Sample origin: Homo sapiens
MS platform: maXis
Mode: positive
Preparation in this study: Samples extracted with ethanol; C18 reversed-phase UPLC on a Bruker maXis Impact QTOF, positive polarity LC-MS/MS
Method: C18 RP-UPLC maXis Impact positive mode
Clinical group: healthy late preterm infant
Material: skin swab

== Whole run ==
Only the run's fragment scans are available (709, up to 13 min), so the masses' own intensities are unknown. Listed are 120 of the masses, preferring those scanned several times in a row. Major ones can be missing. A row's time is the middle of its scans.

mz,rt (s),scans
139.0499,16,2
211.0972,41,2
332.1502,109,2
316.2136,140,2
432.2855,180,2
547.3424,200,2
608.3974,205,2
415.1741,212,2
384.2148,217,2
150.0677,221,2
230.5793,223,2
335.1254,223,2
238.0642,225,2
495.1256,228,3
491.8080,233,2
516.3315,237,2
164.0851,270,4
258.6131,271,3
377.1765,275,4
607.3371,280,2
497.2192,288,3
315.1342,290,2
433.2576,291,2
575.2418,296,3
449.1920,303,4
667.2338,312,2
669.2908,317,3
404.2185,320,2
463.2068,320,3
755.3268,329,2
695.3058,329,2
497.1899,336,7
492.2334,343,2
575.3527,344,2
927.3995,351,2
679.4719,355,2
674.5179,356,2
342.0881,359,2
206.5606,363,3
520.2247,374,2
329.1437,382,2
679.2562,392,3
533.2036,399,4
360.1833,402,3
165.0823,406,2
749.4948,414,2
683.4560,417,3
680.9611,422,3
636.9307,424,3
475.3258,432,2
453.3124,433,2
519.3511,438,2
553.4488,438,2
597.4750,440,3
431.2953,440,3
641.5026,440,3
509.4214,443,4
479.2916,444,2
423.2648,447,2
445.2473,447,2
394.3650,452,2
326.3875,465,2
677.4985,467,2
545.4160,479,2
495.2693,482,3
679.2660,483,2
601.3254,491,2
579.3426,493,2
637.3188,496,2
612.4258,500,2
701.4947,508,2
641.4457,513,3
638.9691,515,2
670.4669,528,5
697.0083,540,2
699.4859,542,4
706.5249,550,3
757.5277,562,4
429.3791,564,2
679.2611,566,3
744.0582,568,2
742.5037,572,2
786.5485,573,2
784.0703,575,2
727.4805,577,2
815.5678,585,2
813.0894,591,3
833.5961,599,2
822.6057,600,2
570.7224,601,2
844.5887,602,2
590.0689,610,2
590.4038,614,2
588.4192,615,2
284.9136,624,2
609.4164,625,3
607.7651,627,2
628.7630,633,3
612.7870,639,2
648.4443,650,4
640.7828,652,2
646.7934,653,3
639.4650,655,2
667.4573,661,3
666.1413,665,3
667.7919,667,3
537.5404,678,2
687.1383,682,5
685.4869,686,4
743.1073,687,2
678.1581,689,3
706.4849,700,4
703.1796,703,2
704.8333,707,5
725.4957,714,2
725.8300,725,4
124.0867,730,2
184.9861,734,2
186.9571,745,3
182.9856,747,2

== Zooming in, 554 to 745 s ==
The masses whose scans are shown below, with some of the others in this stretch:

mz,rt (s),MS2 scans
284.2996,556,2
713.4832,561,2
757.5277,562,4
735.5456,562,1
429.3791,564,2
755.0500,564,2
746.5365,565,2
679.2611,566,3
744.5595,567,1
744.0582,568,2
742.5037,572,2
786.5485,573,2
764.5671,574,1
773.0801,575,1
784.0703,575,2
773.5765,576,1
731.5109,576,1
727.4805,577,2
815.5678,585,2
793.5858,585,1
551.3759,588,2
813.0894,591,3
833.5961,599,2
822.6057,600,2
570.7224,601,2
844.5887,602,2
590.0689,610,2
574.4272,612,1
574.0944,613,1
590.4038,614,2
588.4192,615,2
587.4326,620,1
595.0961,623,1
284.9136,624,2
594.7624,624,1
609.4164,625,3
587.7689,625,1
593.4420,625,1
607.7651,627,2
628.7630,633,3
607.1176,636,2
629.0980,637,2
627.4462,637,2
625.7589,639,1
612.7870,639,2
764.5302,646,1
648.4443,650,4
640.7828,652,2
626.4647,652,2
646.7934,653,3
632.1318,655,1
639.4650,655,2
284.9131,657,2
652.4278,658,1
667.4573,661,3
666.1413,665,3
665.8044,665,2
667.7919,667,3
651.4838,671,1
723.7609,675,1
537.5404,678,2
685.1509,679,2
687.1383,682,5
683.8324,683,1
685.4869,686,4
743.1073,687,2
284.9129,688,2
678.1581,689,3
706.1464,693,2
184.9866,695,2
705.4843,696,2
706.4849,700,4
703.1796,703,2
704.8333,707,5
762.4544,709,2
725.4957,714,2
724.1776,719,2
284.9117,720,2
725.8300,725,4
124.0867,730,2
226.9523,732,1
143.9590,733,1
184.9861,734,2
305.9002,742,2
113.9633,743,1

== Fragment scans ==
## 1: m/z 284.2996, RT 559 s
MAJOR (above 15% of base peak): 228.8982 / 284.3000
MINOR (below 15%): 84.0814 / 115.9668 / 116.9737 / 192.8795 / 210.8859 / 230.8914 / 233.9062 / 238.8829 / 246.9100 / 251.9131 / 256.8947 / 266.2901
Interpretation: Likely inorganic or metal-containing ion. A better scan would help confirm this.

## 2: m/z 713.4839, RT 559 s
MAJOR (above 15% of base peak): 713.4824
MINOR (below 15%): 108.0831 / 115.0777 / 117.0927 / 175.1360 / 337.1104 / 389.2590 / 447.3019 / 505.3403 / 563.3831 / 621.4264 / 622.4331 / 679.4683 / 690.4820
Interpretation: Not annotated.

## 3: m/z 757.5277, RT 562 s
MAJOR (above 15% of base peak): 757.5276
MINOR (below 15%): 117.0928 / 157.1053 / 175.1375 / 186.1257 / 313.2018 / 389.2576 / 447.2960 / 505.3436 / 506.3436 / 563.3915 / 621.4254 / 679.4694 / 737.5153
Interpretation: Ion formula probably C42H75N2NaO6P+. Another ion of the same compound would help confirm this.
Peak assignments: 117.0928 C6H13O2+; 186.1257 C11H17NNa+; 757.5276 C42H75N2NaO6P+ (precursor)

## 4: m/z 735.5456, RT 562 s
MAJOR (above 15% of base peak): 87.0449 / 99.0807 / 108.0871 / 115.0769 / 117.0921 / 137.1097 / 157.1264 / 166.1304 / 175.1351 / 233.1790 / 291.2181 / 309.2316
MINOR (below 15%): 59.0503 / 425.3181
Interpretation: Ion formula probably C42H76N2O6P+. A better scan would help confirm this.
Peak assignments: 59.0503 C3H7O+; 87.0449 C4H7O2+; 99.0807 C6H11O+; 115.0769 C6H11O2+; 117.0921 C6H13O2+

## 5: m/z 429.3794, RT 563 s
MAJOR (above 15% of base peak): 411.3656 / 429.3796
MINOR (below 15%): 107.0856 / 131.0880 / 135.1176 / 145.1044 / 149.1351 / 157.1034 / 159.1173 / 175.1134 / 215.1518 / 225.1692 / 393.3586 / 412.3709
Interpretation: Ranked ion formulas (unconfirmed): C23H49N4O3+ 0.11. Mass differences fit H2O to 411.3656, 2 H2O to 393.3586. Small ions: 135.1176 C10H15+.

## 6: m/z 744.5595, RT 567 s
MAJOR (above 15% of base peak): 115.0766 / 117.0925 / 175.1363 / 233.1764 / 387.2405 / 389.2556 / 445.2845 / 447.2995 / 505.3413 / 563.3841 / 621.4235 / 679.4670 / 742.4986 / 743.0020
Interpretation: Ion formula probably C41H79NO8P+. A better scan would help confirm this.

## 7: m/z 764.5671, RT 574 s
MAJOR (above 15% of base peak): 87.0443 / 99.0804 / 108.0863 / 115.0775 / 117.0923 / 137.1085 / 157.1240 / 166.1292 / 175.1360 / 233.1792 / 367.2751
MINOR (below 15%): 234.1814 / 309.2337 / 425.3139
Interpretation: Tentatively the lipid PC O-36:6 (C44H78NO7P, [M+H]+). A better scan would help confirm this.
Peak assignments: 87.0443 C4H7O2+; 99.0804 C6H11O+; 117.0923 C6H13O2+; 157.1240 C9H17O2+

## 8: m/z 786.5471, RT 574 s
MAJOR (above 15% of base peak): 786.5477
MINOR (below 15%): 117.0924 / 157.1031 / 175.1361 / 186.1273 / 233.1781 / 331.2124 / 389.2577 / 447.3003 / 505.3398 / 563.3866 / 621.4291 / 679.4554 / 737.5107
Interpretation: Elutes with scan 7, and the two masses fit one molecule, C44H78NO7P, as [M+H]+ there and [M+Na]+ here. Tentatively the lipid PC O-36:6 (C44H78NO7P, [M+Na]+). Another ion of the same compound would help confirm this.
Peak assignments: 117.0924 C6H13O2+; 157.1031 C12H13+; 786.5477 C44H78NNaO7P+ (precursor)

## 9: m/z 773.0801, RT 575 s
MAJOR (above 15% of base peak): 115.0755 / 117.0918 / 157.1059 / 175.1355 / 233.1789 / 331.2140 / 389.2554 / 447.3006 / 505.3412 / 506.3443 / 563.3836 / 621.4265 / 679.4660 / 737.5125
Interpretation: Unknown.

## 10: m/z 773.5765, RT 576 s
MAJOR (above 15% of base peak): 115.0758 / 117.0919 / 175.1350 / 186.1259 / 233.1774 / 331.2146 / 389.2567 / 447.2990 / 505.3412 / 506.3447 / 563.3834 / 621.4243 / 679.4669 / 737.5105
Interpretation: No confident match or formula.

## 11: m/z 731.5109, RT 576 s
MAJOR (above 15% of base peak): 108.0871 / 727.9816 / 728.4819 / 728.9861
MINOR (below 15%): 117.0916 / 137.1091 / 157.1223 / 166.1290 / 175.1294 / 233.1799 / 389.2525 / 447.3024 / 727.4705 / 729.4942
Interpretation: Ion formula probably C37H77KN2O7P+. Another ion of the same compound would help confirm this. Much of the strong signal is not assigned to this ion.

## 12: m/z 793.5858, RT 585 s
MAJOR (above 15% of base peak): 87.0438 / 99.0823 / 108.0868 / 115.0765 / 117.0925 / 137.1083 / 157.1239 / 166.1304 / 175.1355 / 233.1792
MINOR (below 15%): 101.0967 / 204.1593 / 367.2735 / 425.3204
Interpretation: Small ions: 137.1083 C8H13N2+, 99.0823 C6H11O+, 87.0438 C4H7O2+.

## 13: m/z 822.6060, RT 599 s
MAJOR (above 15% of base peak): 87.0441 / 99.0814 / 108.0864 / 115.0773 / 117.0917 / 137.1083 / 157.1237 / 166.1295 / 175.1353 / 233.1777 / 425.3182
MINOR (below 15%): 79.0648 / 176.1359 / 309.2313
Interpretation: Small ions: 137.1083 C8H13N2+, 115.0773 C6H11O2+, 87.0441 C4H7O2+.

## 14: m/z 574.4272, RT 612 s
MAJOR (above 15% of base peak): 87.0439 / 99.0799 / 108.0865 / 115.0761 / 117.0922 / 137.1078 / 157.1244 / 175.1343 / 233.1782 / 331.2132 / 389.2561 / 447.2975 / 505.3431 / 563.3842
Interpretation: Small ions: 157.1244 C9H17O2+, 87.0439 C4H7O2+.

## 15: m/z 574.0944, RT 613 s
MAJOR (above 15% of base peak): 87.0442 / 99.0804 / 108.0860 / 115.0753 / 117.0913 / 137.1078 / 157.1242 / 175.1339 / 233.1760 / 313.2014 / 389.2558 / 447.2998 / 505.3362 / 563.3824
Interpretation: Small ions: 157.1242 C9H17O2+, 87.0442 C4H7O2+.

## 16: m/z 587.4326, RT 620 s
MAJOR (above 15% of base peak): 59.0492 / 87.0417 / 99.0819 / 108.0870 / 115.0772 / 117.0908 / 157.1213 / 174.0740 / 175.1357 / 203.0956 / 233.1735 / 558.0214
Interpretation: Small ions: 115.0772 C6H11O2+, 59.0492 C3H7O+.

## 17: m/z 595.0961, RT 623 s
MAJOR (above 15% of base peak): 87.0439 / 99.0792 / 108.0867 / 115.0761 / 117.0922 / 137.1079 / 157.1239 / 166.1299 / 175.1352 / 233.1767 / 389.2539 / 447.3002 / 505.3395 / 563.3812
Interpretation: Small ions: 87.0439 C4H7O2+.

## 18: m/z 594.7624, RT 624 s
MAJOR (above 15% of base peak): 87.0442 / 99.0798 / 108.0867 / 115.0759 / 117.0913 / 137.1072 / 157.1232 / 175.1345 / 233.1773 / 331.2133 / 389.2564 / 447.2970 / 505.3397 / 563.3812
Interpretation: Small ions: 87.0442 C4H7O2+.

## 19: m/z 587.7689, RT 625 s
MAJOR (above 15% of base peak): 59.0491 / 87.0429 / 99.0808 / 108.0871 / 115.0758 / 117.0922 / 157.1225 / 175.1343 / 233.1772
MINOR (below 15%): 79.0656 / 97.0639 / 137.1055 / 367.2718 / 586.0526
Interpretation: Small ions: 87.0429 C4H7O2+, 59.0491 C3H7O+.

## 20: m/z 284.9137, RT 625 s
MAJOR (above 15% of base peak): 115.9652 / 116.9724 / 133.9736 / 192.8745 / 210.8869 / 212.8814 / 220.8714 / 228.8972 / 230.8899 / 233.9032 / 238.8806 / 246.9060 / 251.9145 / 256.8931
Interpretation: Likely inorganic or metal-containing ion.

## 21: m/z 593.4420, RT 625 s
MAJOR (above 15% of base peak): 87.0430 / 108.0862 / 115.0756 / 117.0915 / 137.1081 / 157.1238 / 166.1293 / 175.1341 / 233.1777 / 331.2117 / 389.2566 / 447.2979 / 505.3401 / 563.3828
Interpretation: Small ions: 137.1081 C8H13N2+, 87.0430 C4H7O2+.

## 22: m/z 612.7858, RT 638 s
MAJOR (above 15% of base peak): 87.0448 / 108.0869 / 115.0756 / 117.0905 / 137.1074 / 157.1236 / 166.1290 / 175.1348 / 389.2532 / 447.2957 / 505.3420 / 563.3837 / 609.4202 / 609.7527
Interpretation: Small ions: 87.0448 C4H7O2+.

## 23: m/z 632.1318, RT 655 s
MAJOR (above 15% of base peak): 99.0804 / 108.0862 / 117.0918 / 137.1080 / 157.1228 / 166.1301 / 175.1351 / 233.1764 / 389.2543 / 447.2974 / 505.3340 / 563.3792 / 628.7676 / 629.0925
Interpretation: No annotation.

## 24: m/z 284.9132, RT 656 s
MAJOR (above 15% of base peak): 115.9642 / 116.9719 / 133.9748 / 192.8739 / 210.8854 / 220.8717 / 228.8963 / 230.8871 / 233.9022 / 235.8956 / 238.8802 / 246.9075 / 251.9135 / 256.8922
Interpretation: Likely inorganic or metal-containing ion.

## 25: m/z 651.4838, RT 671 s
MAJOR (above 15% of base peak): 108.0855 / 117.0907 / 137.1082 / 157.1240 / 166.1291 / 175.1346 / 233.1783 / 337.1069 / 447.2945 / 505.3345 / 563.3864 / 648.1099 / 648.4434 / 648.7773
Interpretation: Small ions: 137.1082 C8H13N2+.

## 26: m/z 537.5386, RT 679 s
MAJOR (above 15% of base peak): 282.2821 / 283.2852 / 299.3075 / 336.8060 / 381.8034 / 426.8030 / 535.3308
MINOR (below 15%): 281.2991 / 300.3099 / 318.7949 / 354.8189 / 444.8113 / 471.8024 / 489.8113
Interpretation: [M+H]+ of C34H68N2O2; a weak lead is N-[2-(hexadecanoylamino)ethyl]hexadecanamide, CCCCCCCCCCCCCCCC(=O)NCCNC(=O)CCCCCCCCCCCCCCC or something close to it.
Peak assignments: 282.2821 C18H36NO+; 299.3075 C18H39N2O+

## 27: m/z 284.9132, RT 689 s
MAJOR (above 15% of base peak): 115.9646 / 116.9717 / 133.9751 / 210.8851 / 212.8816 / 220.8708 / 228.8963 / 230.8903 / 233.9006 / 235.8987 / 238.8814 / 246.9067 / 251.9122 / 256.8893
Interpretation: Likely inorganic or metal-containing ion.

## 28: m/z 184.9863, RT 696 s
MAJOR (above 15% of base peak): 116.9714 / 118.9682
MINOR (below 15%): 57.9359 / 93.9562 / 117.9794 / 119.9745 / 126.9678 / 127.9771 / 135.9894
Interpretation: Likely inorganic or metal-containing ion.

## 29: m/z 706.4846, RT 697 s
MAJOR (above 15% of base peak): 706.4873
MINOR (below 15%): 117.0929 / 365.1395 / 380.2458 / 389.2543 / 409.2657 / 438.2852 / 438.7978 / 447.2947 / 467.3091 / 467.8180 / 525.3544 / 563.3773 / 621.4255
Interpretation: Ranked ion formulas (unconfirmed): C40H69NO7P+ 0.23. Small ions: 117.0929 C6H13O2+.

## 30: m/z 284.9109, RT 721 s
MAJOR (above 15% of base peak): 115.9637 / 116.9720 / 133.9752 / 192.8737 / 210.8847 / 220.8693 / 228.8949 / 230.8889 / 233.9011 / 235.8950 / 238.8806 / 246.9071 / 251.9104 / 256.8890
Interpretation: Likely inorganic or metal-containing ion.

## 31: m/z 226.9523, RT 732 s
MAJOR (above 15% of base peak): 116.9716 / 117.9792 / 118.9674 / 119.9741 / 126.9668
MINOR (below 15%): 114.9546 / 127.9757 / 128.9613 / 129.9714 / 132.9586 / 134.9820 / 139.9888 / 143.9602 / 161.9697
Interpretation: Likely salt cluster ion.

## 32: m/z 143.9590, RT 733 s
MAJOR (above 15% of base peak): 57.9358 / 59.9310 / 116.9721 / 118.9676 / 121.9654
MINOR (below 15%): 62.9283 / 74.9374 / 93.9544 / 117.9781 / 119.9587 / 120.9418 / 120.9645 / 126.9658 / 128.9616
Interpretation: Likely inorganic or metal-containing ion.

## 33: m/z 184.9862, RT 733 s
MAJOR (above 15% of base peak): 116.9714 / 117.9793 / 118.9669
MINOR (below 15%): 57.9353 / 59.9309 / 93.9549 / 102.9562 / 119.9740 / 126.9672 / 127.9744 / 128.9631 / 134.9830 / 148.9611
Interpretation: Likely inorganic or metal-containing ion.

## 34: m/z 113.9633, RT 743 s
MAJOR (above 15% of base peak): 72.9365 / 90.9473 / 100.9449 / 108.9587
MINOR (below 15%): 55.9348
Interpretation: Likely inorganic or metal-containing ion.

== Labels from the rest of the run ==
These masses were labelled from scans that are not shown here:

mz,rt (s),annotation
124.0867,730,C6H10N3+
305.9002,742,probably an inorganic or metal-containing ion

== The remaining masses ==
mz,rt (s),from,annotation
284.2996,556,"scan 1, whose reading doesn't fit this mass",unassigned
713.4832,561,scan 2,unassigned
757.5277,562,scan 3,tentatively C42H75N2NaO6P+
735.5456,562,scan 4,tentatively C42H76N2O6P+
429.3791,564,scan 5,unassigned
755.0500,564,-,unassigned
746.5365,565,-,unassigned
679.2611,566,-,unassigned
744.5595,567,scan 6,tentatively C41H79NO8P+
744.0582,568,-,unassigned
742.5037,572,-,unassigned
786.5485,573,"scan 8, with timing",probably [M+Na]+ of the molecule that gives 764.5671 (tentatively PC O-36:6)
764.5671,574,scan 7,"tentatively PC O-36:6, C44H78NO7P [M+H]+"
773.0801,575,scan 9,unassigned
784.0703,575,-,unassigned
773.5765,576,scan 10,unassigned
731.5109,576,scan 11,tentatively C37H77KN2O7P+ (the spectrum may be mixed)
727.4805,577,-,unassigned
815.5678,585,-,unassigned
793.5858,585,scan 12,unassigned
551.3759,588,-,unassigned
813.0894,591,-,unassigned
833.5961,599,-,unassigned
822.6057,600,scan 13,unassigned
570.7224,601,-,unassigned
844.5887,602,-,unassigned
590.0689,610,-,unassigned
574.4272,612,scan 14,unassigned
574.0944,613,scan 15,unassigned
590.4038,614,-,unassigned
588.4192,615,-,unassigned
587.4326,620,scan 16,unassigned
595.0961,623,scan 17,unassigned
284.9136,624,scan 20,probably an inorganic or metal-containing ion
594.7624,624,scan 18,unassigned
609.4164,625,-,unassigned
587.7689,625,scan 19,unassigned
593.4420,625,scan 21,unassigned
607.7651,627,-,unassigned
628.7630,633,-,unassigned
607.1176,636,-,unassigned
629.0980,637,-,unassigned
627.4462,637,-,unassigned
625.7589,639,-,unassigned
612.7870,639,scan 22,unassigned
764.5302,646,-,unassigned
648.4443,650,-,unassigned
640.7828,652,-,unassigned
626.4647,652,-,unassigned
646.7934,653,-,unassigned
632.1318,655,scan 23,unassigned
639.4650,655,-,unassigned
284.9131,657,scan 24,probably an inorganic or metal-containing ion
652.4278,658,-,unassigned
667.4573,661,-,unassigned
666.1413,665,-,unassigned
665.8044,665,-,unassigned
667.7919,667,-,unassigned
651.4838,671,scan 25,unassigned
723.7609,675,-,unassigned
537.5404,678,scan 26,"tentatively N-[2-(hexadecanoylamino)ethyl]hexadecanamide or an isomer, C34H68N2O2 [M+H]+, usually a lab contaminant"
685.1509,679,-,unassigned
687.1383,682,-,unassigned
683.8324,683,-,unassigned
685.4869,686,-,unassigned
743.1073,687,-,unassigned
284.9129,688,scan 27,probably an inorganic or metal-containing ion
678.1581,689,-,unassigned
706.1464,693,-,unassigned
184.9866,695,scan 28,probably an inorganic or metal-containing ion
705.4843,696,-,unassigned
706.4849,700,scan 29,unassigned
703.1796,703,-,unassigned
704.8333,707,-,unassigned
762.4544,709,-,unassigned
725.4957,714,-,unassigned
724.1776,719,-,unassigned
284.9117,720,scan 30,probably an inorganic or metal-containing ion
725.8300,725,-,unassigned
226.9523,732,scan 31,probably a salt cluster ion
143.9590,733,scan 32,probably an inorganic or metal-containing ion
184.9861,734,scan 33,probably an inorganic or metal-containing ion
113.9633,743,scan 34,probably an inorganic or metal-containing ion

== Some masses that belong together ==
- At 574 s, 2 masses probably come from one molecule, tentatively PC O-36:6 (C44H78NO7P): 764.5671 [M+H]+ and 786.5485 [M+Na]+.